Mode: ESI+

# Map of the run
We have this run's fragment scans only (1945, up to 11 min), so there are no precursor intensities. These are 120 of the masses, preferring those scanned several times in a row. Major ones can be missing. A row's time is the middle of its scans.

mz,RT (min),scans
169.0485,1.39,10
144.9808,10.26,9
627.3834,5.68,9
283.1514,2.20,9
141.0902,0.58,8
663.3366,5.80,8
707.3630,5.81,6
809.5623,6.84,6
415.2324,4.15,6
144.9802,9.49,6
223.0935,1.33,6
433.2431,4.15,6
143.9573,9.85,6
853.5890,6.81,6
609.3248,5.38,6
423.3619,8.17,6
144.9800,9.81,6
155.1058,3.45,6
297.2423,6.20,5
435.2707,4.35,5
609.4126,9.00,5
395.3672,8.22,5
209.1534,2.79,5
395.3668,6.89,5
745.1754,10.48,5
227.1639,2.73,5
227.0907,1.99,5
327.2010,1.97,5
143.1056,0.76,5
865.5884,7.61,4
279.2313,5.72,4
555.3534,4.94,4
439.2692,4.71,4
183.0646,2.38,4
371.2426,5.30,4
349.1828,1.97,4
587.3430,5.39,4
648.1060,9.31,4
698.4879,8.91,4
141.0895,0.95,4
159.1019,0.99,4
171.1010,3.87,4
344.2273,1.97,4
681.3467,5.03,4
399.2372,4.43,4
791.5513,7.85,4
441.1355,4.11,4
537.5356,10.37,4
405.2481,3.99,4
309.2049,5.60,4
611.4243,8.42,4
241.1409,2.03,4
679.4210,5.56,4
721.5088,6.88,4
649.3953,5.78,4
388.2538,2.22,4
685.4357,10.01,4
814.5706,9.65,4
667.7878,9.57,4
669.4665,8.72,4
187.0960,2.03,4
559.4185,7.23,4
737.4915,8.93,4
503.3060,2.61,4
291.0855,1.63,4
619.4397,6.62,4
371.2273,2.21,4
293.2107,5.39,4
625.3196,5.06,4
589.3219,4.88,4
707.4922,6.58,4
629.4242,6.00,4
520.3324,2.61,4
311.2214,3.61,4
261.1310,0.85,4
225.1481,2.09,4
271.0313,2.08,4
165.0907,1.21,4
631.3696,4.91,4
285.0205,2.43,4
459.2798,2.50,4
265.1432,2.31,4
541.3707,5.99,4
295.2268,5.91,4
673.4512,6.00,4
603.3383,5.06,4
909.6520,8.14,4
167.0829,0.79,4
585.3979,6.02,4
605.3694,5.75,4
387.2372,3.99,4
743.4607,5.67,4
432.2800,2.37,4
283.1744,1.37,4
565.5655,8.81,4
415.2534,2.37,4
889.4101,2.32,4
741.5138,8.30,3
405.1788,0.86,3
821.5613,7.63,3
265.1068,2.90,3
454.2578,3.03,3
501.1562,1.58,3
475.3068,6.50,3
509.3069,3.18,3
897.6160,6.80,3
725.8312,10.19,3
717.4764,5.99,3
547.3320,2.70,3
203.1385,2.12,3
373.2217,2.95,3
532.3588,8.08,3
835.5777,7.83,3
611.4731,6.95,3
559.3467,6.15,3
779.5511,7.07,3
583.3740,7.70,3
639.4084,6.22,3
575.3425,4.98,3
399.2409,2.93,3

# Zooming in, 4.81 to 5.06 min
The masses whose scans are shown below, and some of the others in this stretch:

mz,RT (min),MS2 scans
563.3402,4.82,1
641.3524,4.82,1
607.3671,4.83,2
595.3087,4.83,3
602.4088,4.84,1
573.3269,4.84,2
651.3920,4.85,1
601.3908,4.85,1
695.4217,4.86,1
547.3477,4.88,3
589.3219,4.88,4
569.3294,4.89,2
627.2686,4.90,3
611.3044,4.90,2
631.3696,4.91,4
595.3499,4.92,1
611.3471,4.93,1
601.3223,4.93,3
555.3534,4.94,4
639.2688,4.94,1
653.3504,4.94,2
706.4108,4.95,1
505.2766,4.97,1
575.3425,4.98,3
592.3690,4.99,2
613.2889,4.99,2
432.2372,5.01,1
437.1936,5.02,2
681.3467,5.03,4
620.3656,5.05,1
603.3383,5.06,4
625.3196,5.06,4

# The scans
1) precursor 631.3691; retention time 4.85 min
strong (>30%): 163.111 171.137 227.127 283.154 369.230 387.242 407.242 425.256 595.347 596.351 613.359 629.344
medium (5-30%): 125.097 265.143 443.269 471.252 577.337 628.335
Best ion formula, uncertain: C32H55O12+. A better scan would help confirm this.

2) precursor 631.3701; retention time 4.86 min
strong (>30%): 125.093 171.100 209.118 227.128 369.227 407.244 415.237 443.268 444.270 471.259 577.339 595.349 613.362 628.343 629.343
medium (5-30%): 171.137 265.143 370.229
Best ion formula, uncertain: C32H55O12+. A better scan would help confirm this.

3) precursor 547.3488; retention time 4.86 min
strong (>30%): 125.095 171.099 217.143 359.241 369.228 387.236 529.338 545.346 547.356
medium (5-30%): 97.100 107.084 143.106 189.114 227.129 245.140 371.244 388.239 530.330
Mass differences fit H2O to 529.338. Fragments with one fitting formula: 143.106 C8H15O2+, 97.100 C7H13+. Tentative formulas, best first: C29H47N4O6+, score 0.43.

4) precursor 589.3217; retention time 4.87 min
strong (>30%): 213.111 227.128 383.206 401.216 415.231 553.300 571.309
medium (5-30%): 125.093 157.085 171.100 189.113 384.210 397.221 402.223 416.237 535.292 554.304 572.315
Best ion formula, uncertain: C29H49O12+.
Annotated peaks:
- 571.309 C29H47O11+ (H2O lost)
- 553.300 C29H45O10+ (2 H2O lost)
- 415.231 C21H35O8+ (C8H14O4 lost)
- 402.223 C20H34O8+•
- 401.216 C20H33O8+ (C9H16O4 lost)
- 397.221 C21H33O7+ (C8H16O5 lost)
- 383.206 C20H31O7+
- 227.128 C12H19O4+
- 213.111 C11H17O4+
- 157.085 C8H13O3+

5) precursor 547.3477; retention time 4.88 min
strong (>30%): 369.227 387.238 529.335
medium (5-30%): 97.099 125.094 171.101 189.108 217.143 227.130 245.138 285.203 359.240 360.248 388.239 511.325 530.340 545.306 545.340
Composition C28H51O10+; not identified further. A better scan would help confirm this.

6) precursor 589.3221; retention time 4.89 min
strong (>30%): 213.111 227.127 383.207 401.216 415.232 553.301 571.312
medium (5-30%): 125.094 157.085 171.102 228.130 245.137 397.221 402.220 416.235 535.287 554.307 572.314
Best ion formula, uncertain: C29H49O12+.
Annotated peaks:
- 554.307 C29H46O10+•
- 553.301 C29H45O10+ (2 H2O lost)
- 535.287 C29H43O9+ (3 H2O lost)
- 415.232 C21H35O8+ (C8H14O4 lost)
- 401.216 C20H33O8+ (C9H16O4 lost)
- 397.221 C21H33O7+ (C8H16O5 lost)
- 383.207 C20H31O7+
- 245.137 C12H21O5+
- 227.127 C12H19O4+
- 213.111 C11H17O4+
- 171.102 C9H15O3+
- 157.085 C8H13O3+

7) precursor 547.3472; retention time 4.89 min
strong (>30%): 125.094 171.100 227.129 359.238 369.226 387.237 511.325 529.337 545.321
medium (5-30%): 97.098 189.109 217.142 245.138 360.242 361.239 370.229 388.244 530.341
Best ion formula, uncertain: C28H51O10+.
Annotated peaks:
- 529.337 C28H49O9+ (H2O lost)
- 511.325 C28H47O8+ (2 H2O lost)
- 387.237 C20H35O7+ (C8H16O3 lost)
- 369.226 C20H33O6+ (C8H18O4 lost)
- 245.138 C12H21O5+
- 217.142 C11H21O4+
- 171.100 C9H15O3+

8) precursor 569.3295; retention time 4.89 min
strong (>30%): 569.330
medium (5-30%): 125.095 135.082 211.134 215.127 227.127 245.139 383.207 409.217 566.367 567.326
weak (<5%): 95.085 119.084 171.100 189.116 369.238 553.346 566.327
Best ion formula, uncertain: C30H49O10+. A better scan would help confirm this.

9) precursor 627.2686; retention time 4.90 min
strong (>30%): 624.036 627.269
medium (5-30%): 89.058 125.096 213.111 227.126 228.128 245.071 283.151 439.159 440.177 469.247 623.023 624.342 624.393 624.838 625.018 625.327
Best ion formula, uncertain: C36H39N2O8+. Another ion of the same compound would help confirm this.

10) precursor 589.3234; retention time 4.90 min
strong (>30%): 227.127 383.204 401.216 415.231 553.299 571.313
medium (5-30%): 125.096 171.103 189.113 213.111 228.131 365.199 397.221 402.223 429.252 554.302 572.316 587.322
Best ion formula, uncertain: C29H49O12+.
Annotated peaks:
- 553.299 C29H45O10+ (2 H2O lost)
- 415.231 C21H35O8+ (C8H14O4 lost)
- 401.216 C20H33O8+ (C9H16O4 lost)
- 397.221 C21H33O7+ (C8H16O5 lost)
- 383.204 C20H31O7+
- 227.127 C12H19O4+
- 213.111 C11H17O4+
- 125.096 C8H13O+

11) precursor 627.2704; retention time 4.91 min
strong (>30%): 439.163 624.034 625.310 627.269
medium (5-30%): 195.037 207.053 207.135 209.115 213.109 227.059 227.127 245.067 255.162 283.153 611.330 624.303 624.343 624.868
No annotation.

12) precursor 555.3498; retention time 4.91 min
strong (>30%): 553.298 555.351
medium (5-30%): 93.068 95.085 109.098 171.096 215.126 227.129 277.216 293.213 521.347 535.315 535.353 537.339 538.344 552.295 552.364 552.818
Fragments with one fitting formula: 95.085 C7H11+.

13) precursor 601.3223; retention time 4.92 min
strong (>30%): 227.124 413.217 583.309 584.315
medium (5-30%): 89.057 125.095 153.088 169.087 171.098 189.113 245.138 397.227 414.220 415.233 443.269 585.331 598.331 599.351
Best ion formula, uncertain: C30H49O12+. A better scan would help confirm this.
Annotated peaks:
- 584.315 C30H48O11+•
- 583.309 C30H47O11+ (H2O lost)
- 415.233 C21H35O8+ (C9H14O4 lost)
- 413.217 C21H33O8+ (C9H16O4 lost)
- 245.138 C12H21O5+
- 125.095 C8H13O+

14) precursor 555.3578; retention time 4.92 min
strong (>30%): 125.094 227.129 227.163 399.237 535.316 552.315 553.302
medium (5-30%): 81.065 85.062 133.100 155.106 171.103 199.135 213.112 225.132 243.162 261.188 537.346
Mass differences fit H2O to 537.346. Fragments with one fitting formula: 155.106 C9H15O2+, 133.100 C10H13+.

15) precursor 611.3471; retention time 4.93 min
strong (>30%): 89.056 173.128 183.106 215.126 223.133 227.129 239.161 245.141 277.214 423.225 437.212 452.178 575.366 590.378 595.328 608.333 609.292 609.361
Mass differences fit HCl to 575.366. Fragments with one fitting formula: 173.128 C8H17N2O2+.

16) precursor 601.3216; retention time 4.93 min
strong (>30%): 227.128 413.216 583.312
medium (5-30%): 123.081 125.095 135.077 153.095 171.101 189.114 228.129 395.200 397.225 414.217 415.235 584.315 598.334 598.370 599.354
Best ion formula, uncertain: C30H49O12+. A better scan would help confirm this.

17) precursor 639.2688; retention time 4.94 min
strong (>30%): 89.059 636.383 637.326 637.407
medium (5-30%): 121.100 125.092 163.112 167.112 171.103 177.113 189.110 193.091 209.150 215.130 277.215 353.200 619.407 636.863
Fragments with one fitting formula: 121.100 C9H13+, 89.059 C4H9O2+.

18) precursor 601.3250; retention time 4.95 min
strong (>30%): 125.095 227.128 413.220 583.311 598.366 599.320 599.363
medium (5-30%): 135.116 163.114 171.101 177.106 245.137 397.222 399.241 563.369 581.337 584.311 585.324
Composition C30H49O12+; not identified further. A better scan would help confirm this.

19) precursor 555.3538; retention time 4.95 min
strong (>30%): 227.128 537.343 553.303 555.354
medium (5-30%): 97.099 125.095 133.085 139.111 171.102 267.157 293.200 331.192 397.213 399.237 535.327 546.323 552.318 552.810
Mass differences fit H2O to 537.343. Fragments with one fitting formula: 139.111 C9H15O+, 125.095 C8H13O+.

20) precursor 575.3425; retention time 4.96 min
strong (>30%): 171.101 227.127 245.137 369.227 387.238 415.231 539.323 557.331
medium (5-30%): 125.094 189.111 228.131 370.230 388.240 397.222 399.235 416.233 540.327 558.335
Best ion formula, uncertain: C29H51O11+.
Annotated peaks:
- 557.331 C29H49O10+ (H2O lost)
- 415.231 C21H35O8+ (C8H16O3 lost)
- 399.235 C21H35O7+ (C8H16O4 lost)
- 397.222 C21H33O7+ (C8H18O4 lost)
- 387.238 C20H35O7+ (C9H16O4 lost)
- 369.227 C20H33O6+
- 245.137 C12H21O5+
- 227.127 C12H19O4+
- 189.111 C9H17O4+
- 171.101 C9H15O3+

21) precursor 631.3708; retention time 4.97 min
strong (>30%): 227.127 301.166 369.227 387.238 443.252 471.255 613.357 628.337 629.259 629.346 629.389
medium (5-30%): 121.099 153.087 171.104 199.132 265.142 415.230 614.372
Best ion formula, uncertain: C32H55O12+. A better scan would help confirm this.

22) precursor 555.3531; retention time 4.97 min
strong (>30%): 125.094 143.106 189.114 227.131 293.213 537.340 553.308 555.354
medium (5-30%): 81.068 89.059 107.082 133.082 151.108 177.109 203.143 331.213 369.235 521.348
Mass differences fit H2O to 537.340. Fragments with one fitting formula: 89.059 C4H9O2+.

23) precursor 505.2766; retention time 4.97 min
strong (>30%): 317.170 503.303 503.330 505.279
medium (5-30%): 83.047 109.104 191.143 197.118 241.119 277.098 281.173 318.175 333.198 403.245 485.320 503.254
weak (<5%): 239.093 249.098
Best ion formula, uncertain: C28H41O8+. A better scan would help confirm this. Some main peaks are unassigned, so the spectrum may be mixed.

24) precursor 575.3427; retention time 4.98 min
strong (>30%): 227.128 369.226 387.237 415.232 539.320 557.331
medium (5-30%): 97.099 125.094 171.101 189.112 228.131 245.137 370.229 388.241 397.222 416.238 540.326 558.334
Best ion formula, uncertain: C29H51O11+.
Annotated peaks:
- 557.331 C29H49O10+ (H2O lost)
- 539.320 C29H47O9+ (2 H2O lost)
- 415.232 C21H35O8+ (C8H16O3 lost)
- 397.222 C21H33O7+ (C8H18O4 lost)
- 387.237 C20H35O7+ (C9H16O4 lost)
- 369.226 C20H33O6+
- 245.137 C12H21O5+
- 189.112 C9H17O4+
- 171.101 C9H15O3+

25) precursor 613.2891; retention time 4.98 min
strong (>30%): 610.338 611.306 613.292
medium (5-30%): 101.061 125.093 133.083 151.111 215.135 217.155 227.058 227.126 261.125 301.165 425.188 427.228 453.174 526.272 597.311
Fragments with one fitting formula: 151.111 C10H15O+.

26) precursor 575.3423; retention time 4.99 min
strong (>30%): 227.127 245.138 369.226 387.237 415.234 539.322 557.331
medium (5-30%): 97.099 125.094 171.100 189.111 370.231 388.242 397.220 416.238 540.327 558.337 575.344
Best ion formula, uncertain: C29H51O11+.
Annotated peaks:
- 575.344 C29H51O11+ (precursor)
- 558.337 C29H50O10+•
- 557.331 C29H49O10+ (H2O lost)
- 397.220 C21H33O7+ (C8H18O4 lost)
- 387.237 C20H35O7+ (C9H16O4 lost)
- 369.226 C20H33O6+
- 245.138 C12H21O5+
- 227.127 C12H19O4+
- 189.111 C9H17O4+
- 171.100 C9H15O3+

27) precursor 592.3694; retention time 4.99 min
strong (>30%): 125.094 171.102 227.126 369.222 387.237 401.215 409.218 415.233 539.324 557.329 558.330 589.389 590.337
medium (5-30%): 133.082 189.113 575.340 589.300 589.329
Composition C29H54NO11+; not identified further.

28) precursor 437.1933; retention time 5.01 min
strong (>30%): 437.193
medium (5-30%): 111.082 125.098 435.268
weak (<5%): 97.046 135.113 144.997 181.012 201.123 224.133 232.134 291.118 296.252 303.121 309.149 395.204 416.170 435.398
Best ion formula, uncertain: C24H30NaO6+.

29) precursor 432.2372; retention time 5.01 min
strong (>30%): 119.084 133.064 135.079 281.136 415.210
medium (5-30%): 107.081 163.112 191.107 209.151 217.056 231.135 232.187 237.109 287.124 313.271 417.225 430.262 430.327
Best ion formula, uncertain: C23H31N5NaO2+.

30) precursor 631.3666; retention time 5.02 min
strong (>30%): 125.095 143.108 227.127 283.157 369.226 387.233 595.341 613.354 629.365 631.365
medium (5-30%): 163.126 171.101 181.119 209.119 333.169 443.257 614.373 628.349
Best ion formula, uncertain: C32H55O12+. A better scan would help confirm this.

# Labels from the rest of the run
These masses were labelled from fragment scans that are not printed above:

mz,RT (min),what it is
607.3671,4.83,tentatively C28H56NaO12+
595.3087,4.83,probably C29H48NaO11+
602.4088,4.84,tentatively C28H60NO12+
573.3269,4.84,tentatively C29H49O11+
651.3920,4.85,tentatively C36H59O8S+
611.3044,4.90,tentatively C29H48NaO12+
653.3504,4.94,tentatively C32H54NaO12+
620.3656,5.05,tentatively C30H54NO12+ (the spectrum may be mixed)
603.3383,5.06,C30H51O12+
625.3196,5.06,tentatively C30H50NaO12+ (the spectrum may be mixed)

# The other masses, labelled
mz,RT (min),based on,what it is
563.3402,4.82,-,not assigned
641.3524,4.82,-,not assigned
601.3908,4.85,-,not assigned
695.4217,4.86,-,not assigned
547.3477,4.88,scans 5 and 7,probably C28H51O10+
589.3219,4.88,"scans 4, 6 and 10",tentatively C29H49O12+
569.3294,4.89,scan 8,tentatively C30H49O10+
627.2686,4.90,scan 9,tentatively C36H39N2O8+
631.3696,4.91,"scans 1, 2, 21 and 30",tentatively C32H55O12+
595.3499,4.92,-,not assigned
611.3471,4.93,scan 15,not assigned
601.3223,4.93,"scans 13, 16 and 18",tentatively C30H49O12+
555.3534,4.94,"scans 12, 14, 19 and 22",not assigned
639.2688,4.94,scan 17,not assigned
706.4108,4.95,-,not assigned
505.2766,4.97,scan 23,tentatively C28H41O8+ (the spectrum may be mixed)
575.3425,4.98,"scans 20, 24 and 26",tentatively C29H51O11+
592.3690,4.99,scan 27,probably C29H54NO11+
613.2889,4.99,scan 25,not assigned
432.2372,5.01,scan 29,tentatively C23H31N5NaO2+
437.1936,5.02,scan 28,tentatively C24H30NaO6+
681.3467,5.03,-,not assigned